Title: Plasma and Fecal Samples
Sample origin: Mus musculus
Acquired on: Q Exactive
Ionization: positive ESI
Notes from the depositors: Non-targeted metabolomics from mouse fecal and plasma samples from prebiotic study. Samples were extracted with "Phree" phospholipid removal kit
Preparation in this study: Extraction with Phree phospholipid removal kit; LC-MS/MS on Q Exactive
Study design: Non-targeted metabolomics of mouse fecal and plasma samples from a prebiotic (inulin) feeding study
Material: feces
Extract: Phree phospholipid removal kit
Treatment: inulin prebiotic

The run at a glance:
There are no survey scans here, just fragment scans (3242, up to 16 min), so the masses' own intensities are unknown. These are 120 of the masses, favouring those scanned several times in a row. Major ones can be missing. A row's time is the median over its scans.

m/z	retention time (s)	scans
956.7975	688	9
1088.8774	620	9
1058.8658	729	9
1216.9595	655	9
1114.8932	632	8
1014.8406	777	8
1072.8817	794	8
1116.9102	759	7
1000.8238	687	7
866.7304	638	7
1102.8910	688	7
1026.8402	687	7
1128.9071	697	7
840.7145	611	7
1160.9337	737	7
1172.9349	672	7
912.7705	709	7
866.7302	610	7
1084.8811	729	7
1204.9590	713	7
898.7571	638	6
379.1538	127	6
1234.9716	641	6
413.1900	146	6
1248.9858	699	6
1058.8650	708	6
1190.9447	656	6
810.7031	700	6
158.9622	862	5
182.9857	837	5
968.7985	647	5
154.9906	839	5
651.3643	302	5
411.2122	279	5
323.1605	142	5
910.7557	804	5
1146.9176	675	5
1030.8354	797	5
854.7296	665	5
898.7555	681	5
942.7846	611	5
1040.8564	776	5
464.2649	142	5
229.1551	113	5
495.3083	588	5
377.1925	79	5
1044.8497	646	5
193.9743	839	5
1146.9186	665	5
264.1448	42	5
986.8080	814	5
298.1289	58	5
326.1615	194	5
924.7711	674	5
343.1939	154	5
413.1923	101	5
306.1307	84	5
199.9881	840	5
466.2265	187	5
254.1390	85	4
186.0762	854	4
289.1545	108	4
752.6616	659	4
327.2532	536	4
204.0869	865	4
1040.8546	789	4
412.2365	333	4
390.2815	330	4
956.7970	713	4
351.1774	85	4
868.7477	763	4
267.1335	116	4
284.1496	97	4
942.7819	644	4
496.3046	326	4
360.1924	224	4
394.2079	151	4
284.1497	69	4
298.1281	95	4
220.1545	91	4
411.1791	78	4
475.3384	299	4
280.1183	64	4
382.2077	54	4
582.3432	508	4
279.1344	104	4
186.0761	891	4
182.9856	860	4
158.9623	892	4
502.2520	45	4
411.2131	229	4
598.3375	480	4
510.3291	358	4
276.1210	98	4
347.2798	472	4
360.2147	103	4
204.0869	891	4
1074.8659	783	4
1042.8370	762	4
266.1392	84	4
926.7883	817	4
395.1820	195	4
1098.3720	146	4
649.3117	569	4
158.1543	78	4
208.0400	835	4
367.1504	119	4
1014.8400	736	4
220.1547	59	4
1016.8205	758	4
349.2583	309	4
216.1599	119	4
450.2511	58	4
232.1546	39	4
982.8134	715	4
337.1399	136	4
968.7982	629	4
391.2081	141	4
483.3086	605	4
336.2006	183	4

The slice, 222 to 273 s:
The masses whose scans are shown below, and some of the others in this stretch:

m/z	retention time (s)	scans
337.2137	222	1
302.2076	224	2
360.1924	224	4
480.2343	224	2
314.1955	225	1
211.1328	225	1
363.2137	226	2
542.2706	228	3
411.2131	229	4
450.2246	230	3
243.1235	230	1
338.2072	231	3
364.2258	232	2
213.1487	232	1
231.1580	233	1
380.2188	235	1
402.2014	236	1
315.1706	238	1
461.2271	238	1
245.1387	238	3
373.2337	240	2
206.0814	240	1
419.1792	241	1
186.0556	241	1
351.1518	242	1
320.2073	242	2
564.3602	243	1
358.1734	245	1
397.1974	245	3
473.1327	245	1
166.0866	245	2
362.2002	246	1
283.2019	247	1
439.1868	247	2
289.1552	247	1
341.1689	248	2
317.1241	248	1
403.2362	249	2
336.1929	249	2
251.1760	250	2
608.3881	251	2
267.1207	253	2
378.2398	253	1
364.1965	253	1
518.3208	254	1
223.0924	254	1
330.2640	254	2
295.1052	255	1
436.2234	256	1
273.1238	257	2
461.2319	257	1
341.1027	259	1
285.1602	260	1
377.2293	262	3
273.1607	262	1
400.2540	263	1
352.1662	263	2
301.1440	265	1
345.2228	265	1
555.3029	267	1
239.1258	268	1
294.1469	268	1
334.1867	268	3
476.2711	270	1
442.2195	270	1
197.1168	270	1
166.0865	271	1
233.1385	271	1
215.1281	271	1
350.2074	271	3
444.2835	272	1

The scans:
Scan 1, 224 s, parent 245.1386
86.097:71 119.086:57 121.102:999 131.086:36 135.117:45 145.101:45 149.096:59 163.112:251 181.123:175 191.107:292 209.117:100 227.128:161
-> Ion C12H21O5+, likely [M+H]+ of C12H20O5; structure open. (p = 0.99).
Annotated peaks:
  227.128: C12H19O4+ loss of H2O
  209.117: C12H17O3+ loss of 2 H2O
  191.107: C12H15O2+ loss of 3 H2O
  181.123: C11H17O2+ loss of CH2O2 + H2O
  163.112: C11H15O+
  149.096: C10H13O+
  145.101: C11H13+
  135.117: C10H15+
  121.102: C9H13+
  119.086: C9H11+

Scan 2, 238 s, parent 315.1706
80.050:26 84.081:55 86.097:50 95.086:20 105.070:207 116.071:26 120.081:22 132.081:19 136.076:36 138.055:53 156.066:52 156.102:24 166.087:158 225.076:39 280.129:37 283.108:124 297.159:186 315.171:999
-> Composition C18H23N2O3+; not identified further. (p = 0.98).
Annotated peaks:
  315.171: precursor
  166.087: C9H12NO2+
  156.102: C8H14NO2+
  156.066: C7H10NO3+
  138.055: C7H8NO2+
  136.076: C8H10NO+
  132.081: C9H10N+
  120.081: C8H10N+
  116.071: C5H10NO2+
  105.070: C8H9+
  95.086: C7H11+
  86.097: C5H12N+
  84.081: C5H10N+
  80.050: C5H6N+

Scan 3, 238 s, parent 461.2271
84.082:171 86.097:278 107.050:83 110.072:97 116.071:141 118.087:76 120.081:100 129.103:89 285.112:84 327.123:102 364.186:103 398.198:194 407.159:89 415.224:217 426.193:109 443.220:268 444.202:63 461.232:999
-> Mass differences fit NH3 to 444.202. Tentative formulas, best first: C24H33N2O7+, score 0.57. Top candidate: [M+H]+ of C24H32N2O7. Under C24H33N2O7+: fragments: 444.202 C24H30NO7+, 443.220 C24H31N2O6+, 426.193 C24H28NO6+, 415.224 C23H31N2O5+, 398.198 C23H28NO5+, 327.123 C19H19O5+, 285.112 C17H17O4+, 129.103 C6H13N2O+, 120.081 C8H10N+, 118.087 C5H12NO2+, 116.071 C5H10NO2+, 107.050 C7H7O+, 86.097 C5H12N+, 84.082 C5H10N+.

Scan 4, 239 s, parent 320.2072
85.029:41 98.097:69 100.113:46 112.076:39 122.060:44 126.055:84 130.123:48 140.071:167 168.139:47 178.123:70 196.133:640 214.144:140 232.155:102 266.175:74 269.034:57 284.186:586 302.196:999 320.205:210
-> Ion C15H30NO6+, likely [M+H]+ of C15H29NO6; structure open. (p = 0.96).
Annotated peaks:
  320.205: precursor
  302.196: C15H28NO5+ loss of H2O
  284.186: C15H26NO4+ loss of 2 H2O
  266.175: C15H24NO3+ loss of 3 H2O
  232.155: C11H22NO4+ loss of C4H8O2
  214.144: C11H20NO3+
  168.139: C10H18NO+
  140.071: C7H10NO2+
  130.123: C7H16NO+
  126.055: C6H8NO2+
  122.060: C7H8NO+
  100.113: C6H14N+
  98.097: C6H12N+
  85.029: C4H5O2+

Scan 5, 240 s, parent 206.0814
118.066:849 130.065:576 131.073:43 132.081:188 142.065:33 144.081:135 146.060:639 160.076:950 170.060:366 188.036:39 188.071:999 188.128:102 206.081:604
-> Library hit: Indolelactic acid; C11H11NO3; [M+H]+; O=C(O)C(O)Cc1c[nH]c2ccccc12.
Annotated peaks:
  206.081: precursor
  188.071: C11H10NO2+ loss of H2O
  170.060: C11H8NO+ loss of 2 H2O
  160.076: C10H10NO+ loss of CH2O2
  146.060: C9H8NO+ loss of C2H4O2
  144.081: C10H10N+ loss of CH2O3
  142.065: C10H8N+ loss of CH2O2 + H2O
  132.081: C9H10N+ from *Cc1c[nH]c2ccccc12
  130.065: C9H8N+ indolylmethyl (quinolinium)
  118.066: C8H8N+ from *c1c[nH]c2ccccc12

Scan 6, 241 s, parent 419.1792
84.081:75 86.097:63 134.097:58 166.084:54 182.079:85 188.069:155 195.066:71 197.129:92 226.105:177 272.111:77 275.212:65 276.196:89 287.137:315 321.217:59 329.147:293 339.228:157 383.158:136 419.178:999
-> Ion C19H28N2NaO7+, likely [M+Na]+ of C19H28N2O7; structure open. Another ion of the same compound would help confirm this. (p = 0.84).
Annotated peaks:
  419.178: precursor
  329.147: C16H22N2NaO4+ loss of C3H6O3
  287.137: C14H20N2NaO3+
  276.196: C17H26NO2+
  272.111: C10H19NNaO6+
  226.105: C9H17NNaO4+
  197.129: C10H17N2O2+
  195.066: C10H11O4+
  188.069: C9H11NNaO2+
  182.079: C7H13NNaO3+
  166.084: C7H13NNaO2+
  134.097: C9H12N+
  86.097: C5H12N+
  84.081: C5H10N+

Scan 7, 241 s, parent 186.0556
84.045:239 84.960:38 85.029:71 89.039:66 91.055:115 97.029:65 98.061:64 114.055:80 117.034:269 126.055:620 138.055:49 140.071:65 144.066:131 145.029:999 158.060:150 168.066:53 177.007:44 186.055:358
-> Composition C11H8NO2+; not identified further. (p = 0.97).
Annotated peaks:
  186.055: precursor
  158.060: C10H8NO+ loss of CO
  145.029: C9H5O2+ loss of C2H3N
  117.034: C8H5O+ loss of C3H3NO
  97.029: C5H5O2+ loss of C6H3N
  89.039: C7H5+ loss of C4H3NO2

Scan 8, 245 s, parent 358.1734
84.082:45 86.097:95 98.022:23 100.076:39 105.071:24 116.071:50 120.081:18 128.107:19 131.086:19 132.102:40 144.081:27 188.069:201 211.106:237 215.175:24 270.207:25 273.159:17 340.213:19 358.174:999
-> Low-mass fragments fit 144.081 C10H10N+, 132.102 C6H14NO2+, 131.086 C10H11+, 128.107 C7H14NO+, 120.081 C8H10N+, 116.071 C5H10NO2+, 105.071 C8H9+, 100.076 C5H10NO+, 86.097 C5H12N+, 84.082 C5H10N+.

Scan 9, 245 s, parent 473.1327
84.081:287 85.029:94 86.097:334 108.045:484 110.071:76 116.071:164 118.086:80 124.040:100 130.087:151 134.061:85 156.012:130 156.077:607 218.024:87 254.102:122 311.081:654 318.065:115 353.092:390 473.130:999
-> Mass differences fit C6H10O5 to 311.081. Low-mass fragments fit 156.077 C6H10N3O2+, 130.087 C6H12NO2+, 124.040 C6H6NO2+, 118.086 C5H12NO2+, 116.071 C5H10NO2+, 110.071 C5H8N3+, 108.045 C6H6NO+, 86.097 C5H12N+, 85.029 C4H5O2+, 84.081 C5H10N+.

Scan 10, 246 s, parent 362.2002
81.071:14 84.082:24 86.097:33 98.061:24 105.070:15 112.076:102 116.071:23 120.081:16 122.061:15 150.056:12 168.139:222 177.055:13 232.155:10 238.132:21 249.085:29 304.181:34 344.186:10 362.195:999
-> Low-mass fragments fit 168.139 C10H18NO+, 122.061 C7H8NO+, 120.081 C8H10N+, 116.071 C5H10NO2+, 112.076 C6H10NO+, 105.070 C8H9+, 98.061 C5H8NO+, 86.097 C5H12N+, 84.082 C5H10N+, 81.071 C6H9+. Tentative formulas, best first: C17H32NO5S+, score 0.44.

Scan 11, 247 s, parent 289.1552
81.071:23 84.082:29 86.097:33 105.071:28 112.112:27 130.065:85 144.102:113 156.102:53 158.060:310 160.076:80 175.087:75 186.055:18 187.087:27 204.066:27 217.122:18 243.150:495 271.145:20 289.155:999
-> Ion C16H21N2O3+, likely [M+H]+ of C16H20N2O3; structure open. (p = 0.81).
Annotated peaks:
  289.155: precursor
  271.145: C16H19N2O2+ loss of H2O
  243.150: C15H19N2O+ loss of CH2O2
  204.066: C11H10NO3+ loss of C5H11N
  187.087: C11H11N2O+
  175.087: C10H11N2O+
  160.076: C10H10NO+
  158.060: C10H8NO+
  156.102: C8H14NO2+
  144.102: C7H14NO2+
  130.065: C9H8N+
  112.112: C7H14N+
  105.071: C8H9+
  86.097: C5H12N+
  84.082: C5H10N+
  81.071: C6H9+

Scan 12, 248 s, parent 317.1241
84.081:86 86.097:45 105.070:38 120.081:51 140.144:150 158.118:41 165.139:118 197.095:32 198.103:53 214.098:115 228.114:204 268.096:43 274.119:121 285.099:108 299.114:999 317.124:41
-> Ion C15H17N4O4+, likely [M+H]+ of C15H16N4O4; structure open. (p = 0.93).
Annotated peaks:
  317.124: precursor
  299.114: C15H15N4O3+ loss of H2O
  285.099: C14H13N4O3+ loss of CH4O
  274.119: C14H16N3O3+ loss of HNCO
  228.114: C13H14N3O+ loss of C2H3NO3
  214.098: C12H12N3O+
  198.103: C12H12N3+
  120.081: C8H10N+
  86.097: C5H12N+
  84.081: C5H10N+

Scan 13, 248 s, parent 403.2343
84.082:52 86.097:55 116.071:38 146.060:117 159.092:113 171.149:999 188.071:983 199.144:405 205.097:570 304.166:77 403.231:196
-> Ion C21H31N4O4+, likely [M+H]+ of C21H30N4O4; structure open. (p = 0.96).
Annotated peaks:
  403.231: precursor
  304.166: C16H22N3O3+ loss of C5H9NO
  205.097: C11H13N2O2+
  199.144: C10H19N2O2+
  188.071: C11H10NO2+
  171.149: C9H19N2O+
  159.092: C10H11N2+
  146.060: C9H8NO+
  86.097: C5H12N+
  84.082: C5H10N+

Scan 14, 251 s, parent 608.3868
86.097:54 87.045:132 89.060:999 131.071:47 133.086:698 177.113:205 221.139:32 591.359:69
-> Composition C26H58NO14+; not identified further. (p = 0.99).
Annotated peaks:
  591.359: C26H55O14+ loss of NH3
  177.113: C8H17O4+
  133.086: C6H13O3+
  131.071: C6H11O3+
  89.060: C4H9O2+
  87.045: C4H7O2+

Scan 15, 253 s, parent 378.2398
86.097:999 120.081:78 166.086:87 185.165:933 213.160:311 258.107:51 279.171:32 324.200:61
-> Ion C20H32N3O4+, likely [M+H]+ of C20H31N3O4; structure open. (p = 0.96).
Candidates for C20H31N3O4 [M+H]+, with the chance of each:
  Ile-Val-Phe, CCC(C)C(N)C(=O)NC(C(=O)NC(Cc1ccccc1)C(=O)O)C(C)C: 0.44
  Leu-Val-Phe, CC(C)CC(N)C(=O)NC(C(=O)NC(Cc1ccccc1)C(=O)O)C(C)C: 0.04
  Val-Ile-Phe, CCC(C)C(NC(=O)C(N)C(C)C)C(=O)NC(Cc1ccccc1)C(=O)O: 0.03
  none of these: 0.49
Annotated peaks:
  213.160: C11H21N2O2+
  185.165: C10H21N2O+
  166.086: C9H12NO2+
  120.081: C8H10N+
  86.097: C5H12N+

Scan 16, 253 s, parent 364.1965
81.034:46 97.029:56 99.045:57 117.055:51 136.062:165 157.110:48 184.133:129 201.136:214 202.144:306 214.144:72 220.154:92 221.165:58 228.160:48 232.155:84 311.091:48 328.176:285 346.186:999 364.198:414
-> Ion C16H30NO8+; neutral C16H29NO8, RDBE 3; structure open.
Annotated peaks:
  364.198: precursor
  346.186: C16H28NO7+ loss of H2O
  328.176: C16H26NO6+ loss of 2 H2O
  232.155: C11H22NO4+
  228.160: C12H22NO3+
  220.154: C10H22NO4+
  214.144: C11H20NO3+
  202.144: C10H20NO3+
  184.133: C10H18NO2+
  117.055: C5H9O3+
  99.045: C5H7O2+
  97.029: C5H5O2+
  81.034: C5H5O+

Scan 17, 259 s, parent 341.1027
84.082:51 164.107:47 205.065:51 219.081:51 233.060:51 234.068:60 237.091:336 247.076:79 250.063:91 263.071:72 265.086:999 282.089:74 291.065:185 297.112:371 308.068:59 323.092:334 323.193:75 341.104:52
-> Ion C19H17O6+, likely [M+H]+ of C19H16O6; structure open. (p = 0.95).
Annotated peaks:
  341.104: precursor
  323.092: C19H15O5+ loss of H2O
  297.112: C18H17O4+ loss of CO2
  291.065: C18H11O4+
  265.086: C17H13O3+ loss of C2H4O3
  263.071: C17H11O3+ loss of C2H6O3
  247.076: C17H11O2+ loss of C2H6O4
  237.091: C16H13O2+
  233.060: C16H9O2+
  219.081: C16H11O+
  205.065: C15H9O+

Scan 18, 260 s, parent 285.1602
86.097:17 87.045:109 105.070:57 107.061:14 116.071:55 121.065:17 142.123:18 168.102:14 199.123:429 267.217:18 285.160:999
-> Composition C17H21N2O2+; not identified further. (p = 0.98).
Annotated peaks:
  285.160: precursor
  199.123: C13H15N2+ loss of C4H6O2
  142.123: C8H16NO+
  121.065: C8H9O+
  116.071: C5H10NO2+
  105.070: C8H9+
  87.045: C4H7O2+
  86.097: C5H12N+

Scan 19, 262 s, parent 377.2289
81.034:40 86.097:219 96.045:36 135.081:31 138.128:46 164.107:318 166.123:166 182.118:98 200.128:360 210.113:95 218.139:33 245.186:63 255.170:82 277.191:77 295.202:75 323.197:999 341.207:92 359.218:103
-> Ion C17H33N2O7+, likely [M+H]+ of C17H32N2O7; structure open. (p = 0.87).
Annotated peaks:
  359.218: C17H31N2O6+ loss of H2O
  341.207: C17H29N2O5+ loss of 2 H2O
  323.197: C17H27N2O4+ loss of 3 H2O
  295.202: C16H27N2O3+
  277.191: C16H25N2O2+
  255.170: C13H23N2O3+
  245.186: C12H25N2O3+
  200.128: C10H18NO3+
  182.118: C10H16NO2+
  166.123: C10H16NO+
  164.107: C10H14NO+
  138.128: C9H16N+
  86.097: C5H12N+
  81.034: C5H5O+

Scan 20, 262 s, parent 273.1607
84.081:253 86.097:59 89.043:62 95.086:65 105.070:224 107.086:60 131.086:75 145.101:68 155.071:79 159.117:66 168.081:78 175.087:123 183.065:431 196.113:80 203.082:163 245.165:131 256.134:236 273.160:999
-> Best ion formula, uncertain: C16H21N2O2+. This scan alone may not settle the call. (p = 0.58).
Annotated peaks:
  273.160: precursor
  256.134: C16H18NO2+ loss of NH3
  245.165: C15H21N2O+ loss of CO
  203.082: C11H11N2O2+ loss of C5H10
  196.113: C14H14N+ loss of C2H7NO2
  175.087: C10H11N2O+ loss of C6H10O
  168.081: C12H10N+
  159.117: C12H15+
  145.101: C11H13+
  131.086: C10H11+
  107.086: C8H11+
  105.070: C8H9+
  95.086: C7H11+
  86.097: C5H12N+
  84.081: C5H10N+

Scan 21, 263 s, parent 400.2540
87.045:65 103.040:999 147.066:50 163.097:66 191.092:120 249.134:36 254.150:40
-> Ion C17H38NO9+, likely [M+NH4]+ of C17H34O9; structure open. (p = 0.97).
Annotated peaks:
  191.092: C8H15O5+
  163.097: C7H15O4+
  147.066: C6H11O4+
  103.040: C4H7O3+
  87.045: C4H7O2+

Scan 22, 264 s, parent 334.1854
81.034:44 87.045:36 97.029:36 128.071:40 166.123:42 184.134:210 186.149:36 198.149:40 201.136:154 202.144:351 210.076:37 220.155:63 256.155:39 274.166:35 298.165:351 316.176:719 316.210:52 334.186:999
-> Level 4: C15H27NO7 | [M+H]+.
Annotated peaks:
  334.186: precursor
  316.176: C15H26NO6+ loss of H2O
  298.165: C15H24NO5+ loss of 2 H2O
  274.166: C13H24NO5+ loss of C2H4O2
  256.155: C13H22NO4+ loss of C2H6O3
  220.155: C10H22NO4+
  202.144: C10H20NO3+
  198.149: C11H20NO2+
  186.149: C10H20NO2+
  184.134: C10H18NO2+
  166.123: C10H16NO+
  128.071: C6H10NO2+
  97.029: C5H5O2+
  87.045: C4H7O2+
  81.034: C5H5O+

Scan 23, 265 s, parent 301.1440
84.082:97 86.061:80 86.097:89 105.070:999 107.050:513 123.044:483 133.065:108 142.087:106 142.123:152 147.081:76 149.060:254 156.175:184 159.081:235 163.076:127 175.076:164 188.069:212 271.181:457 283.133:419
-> Composition C18H21O4+; not identified further. (p = 0.99).
Candidates, with the chance of each:
  CC(CC1=CC(=O)C(=O)C=C1)C(C)Cc1ccc(O)c(O)c1 as [M+H]+: 0.10
  4-Hydroxyenterodiol, OCC(Cc1cccc(O)c1)C(CO)Cc1ccc(O)c(O)c1 as [M+H-H2O]+: 0.04
  2-Hydroxyenterodiol, OCC(Cc1cccc(O)c1)C(CO)Cc1cccc(O)c1O as [M+H-H2O]+: 0.03
  none of these: 0.83
Annotated peaks:
  283.133: C18H19O3+ loss of H2O
  175.076: C11H11O2+
  163.076: C10H11O2+
  159.081: C11H11O+
  149.060: C9H9O2+
  147.081: C10H11O+
  133.065: C9H9O+
  123.044: C7H7O2+
  107.050: C7H7O+
  105.070: C8H9+

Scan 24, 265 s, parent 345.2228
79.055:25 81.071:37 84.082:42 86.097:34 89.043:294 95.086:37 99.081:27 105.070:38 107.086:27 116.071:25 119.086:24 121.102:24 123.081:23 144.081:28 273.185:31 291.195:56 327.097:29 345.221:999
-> Low-mass fragments fit 144.081 C10H10N+, 123.081 C8H11O+, 121.102 C9H13+, 119.086 C9H11+, 116.071 C5H10NO2+, 107.086 C8H11+, 105.070 C8H9+, 99.081 C6H11O+, 95.086 C7H11+, 86.097 C5H12N+, 84.082 C5H10N+, 81.071 C6H9+, 79.055 C6H7+.

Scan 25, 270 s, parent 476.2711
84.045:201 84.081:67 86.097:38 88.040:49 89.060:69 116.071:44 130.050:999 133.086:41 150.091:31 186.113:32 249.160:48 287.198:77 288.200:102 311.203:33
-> Low-mass fragments fit 130.050 C5H8NO3+, 89.060 C4H9O2+, 84.081 C5H10N+, 84.045 C4H6NO+.

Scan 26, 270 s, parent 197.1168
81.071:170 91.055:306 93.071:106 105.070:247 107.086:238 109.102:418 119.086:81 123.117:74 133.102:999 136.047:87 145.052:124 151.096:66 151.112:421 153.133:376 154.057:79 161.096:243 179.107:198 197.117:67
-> Level 3: related to the [M+H-H2O]+ ion of 3-hydroxy-4-decenoic acid, CCCCCC=CC(O)CC(=O)O, with +CO (+27.9949 Da). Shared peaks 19, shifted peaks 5. That gives C11H17O3+. Treat the relationship as a lead only.
Annotated peaks:
  197.117: precursor
  179.107: C11H15O2+ loss of H2O
  161.096: C11H13O+ loss of 2 H2O
  151.112: C10H15O+ loss of CH2O2
  133.102: C10H13+ loss of CH2O2 + H2O
  123.117: C9H15+ loss of C2H2O3
  109.102: C8H13+ loss of C3H4O3
  107.086: C8H11+ loss of C3H6O3
  105.070: C8H9+ loss of C3H8O3
  93.071: C7H9+
  91.055: C7H7+
  81.071: C6H9+

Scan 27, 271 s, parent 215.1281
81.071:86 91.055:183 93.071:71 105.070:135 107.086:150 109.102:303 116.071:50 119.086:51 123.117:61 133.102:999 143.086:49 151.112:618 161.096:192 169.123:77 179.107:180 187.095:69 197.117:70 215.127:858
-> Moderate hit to 2-Undecenedioic acid, O=C(O)C=CCCCCCCCC(=O)O; C11H18O4 as [M+H]+. The formula is firmer than the structure.
Annotated peaks:
  215.127: precursor
  151.112: C10H15O+ loss of CH2O2 + H2O
  133.102: C10H13+
  123.117: C9H15+ loss of C2H4O4
  109.102: C8H13+
  107.086: C8H11+
  105.070: C8H9+
  93.071: C7H9+
  91.055: C7H7+
  81.071: C6H9+

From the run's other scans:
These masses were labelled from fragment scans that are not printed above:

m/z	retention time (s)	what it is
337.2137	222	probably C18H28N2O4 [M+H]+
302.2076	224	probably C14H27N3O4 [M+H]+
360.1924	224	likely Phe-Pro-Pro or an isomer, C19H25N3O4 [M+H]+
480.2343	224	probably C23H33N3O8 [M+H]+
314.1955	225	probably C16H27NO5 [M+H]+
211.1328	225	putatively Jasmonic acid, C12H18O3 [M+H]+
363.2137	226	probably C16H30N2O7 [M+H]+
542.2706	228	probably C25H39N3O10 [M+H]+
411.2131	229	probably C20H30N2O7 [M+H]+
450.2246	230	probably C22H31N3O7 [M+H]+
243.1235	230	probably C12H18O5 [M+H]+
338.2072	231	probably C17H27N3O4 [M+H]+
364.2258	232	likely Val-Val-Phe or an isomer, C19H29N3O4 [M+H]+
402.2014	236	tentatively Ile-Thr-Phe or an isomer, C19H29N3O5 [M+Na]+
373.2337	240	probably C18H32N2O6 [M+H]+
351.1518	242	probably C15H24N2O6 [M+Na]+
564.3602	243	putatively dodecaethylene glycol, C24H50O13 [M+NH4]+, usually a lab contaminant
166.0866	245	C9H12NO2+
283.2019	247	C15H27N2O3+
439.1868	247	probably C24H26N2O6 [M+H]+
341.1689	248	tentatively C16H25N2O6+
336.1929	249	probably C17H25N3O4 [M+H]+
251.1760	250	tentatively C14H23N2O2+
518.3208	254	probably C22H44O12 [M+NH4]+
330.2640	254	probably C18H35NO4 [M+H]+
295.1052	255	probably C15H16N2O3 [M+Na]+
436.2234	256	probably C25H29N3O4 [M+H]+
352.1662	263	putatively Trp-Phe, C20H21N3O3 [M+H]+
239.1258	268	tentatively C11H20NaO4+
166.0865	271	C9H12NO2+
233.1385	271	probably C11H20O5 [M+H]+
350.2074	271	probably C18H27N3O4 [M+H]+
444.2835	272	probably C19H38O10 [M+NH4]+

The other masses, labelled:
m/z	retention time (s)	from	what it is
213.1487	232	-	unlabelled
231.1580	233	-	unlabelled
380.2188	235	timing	probably [M+H]+ of the molecule that gives 402.2014 (tentatively Ile-Thr-Phe or an isomer)
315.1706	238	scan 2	C18H23N2O3+
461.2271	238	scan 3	unlabelled
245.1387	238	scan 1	probably C12H20O5 [M+H]+
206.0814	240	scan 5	putatively Indolelactic acid, C11H11NO3 [M+H]+
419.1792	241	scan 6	probably C19H28N2O7 [M+Na]+
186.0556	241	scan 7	C11H8NO2+
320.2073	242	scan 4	probably C15H29NO6 [M+H]+
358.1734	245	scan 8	unlabelled
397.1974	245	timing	probably [M+H]+ of the molecule that gives 419.1792 (C19H28N2O7)
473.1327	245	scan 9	unlabelled
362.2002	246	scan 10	unlabelled
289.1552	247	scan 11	probably C16H20N2O3 [M+H]+
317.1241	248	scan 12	probably C15H16N4O4 [M+H]+
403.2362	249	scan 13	probably C21H30N4O4 [M+H]+
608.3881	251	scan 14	C26H58NO14+
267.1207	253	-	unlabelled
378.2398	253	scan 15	probably C20H31N3O4 [M+H]+
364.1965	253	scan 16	C16H30NO8+
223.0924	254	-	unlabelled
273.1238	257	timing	probably [M+H]+ of the molecule that gives 295.1052 (C15H16N2O3)
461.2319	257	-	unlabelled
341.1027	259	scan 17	probably C19H16O6 [M+H]+
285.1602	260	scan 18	C17H21N2O2+
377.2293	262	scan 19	probably C17H32N2O7 [M+H]+
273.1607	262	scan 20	tentatively C16H21N2O2+
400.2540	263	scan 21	probably C17H34O9 [M+NH4]+
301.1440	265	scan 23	C18H21O4+
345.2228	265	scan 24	unlabelled
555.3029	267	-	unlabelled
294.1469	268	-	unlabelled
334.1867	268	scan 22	probably C15H27NO7 [M+H]+
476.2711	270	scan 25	unlabelled
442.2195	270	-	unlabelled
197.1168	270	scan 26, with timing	probably [M+H-H2O]+ of the molecule that gives 215.1281 (tentatively 2-Undecenedioic acid or an isomer)
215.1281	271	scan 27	tentatively 2-Undecenedioic acid or an isomer, C11H18O4 [M+H]+

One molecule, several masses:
- At 236 s, 2 masses probably come from one molecule, tentatively Ile-Thr-Phe or an isomer (C19H29N3O5): 402.2014 [M+Na]+ and 380.2188 [M+H]+.
- At 241 s, 2 masses probably come from one molecule, C19H28N2O7: 419.1792 [M+Na]+ and 397.1974 [M+H]+.
- At 255 s, 2 masses probably come from one molecule, C15H16N2O3: 295.1052 [M+Na]+ and 273.1238 [M+H]+.
- At 271 s, 2 masses probably come from one molecule, tentatively 2-Undecenedioic acid or an isomer (C11H18O4): 215.1281 [M+H]+ and 197.1168 [M+H-H2O]+.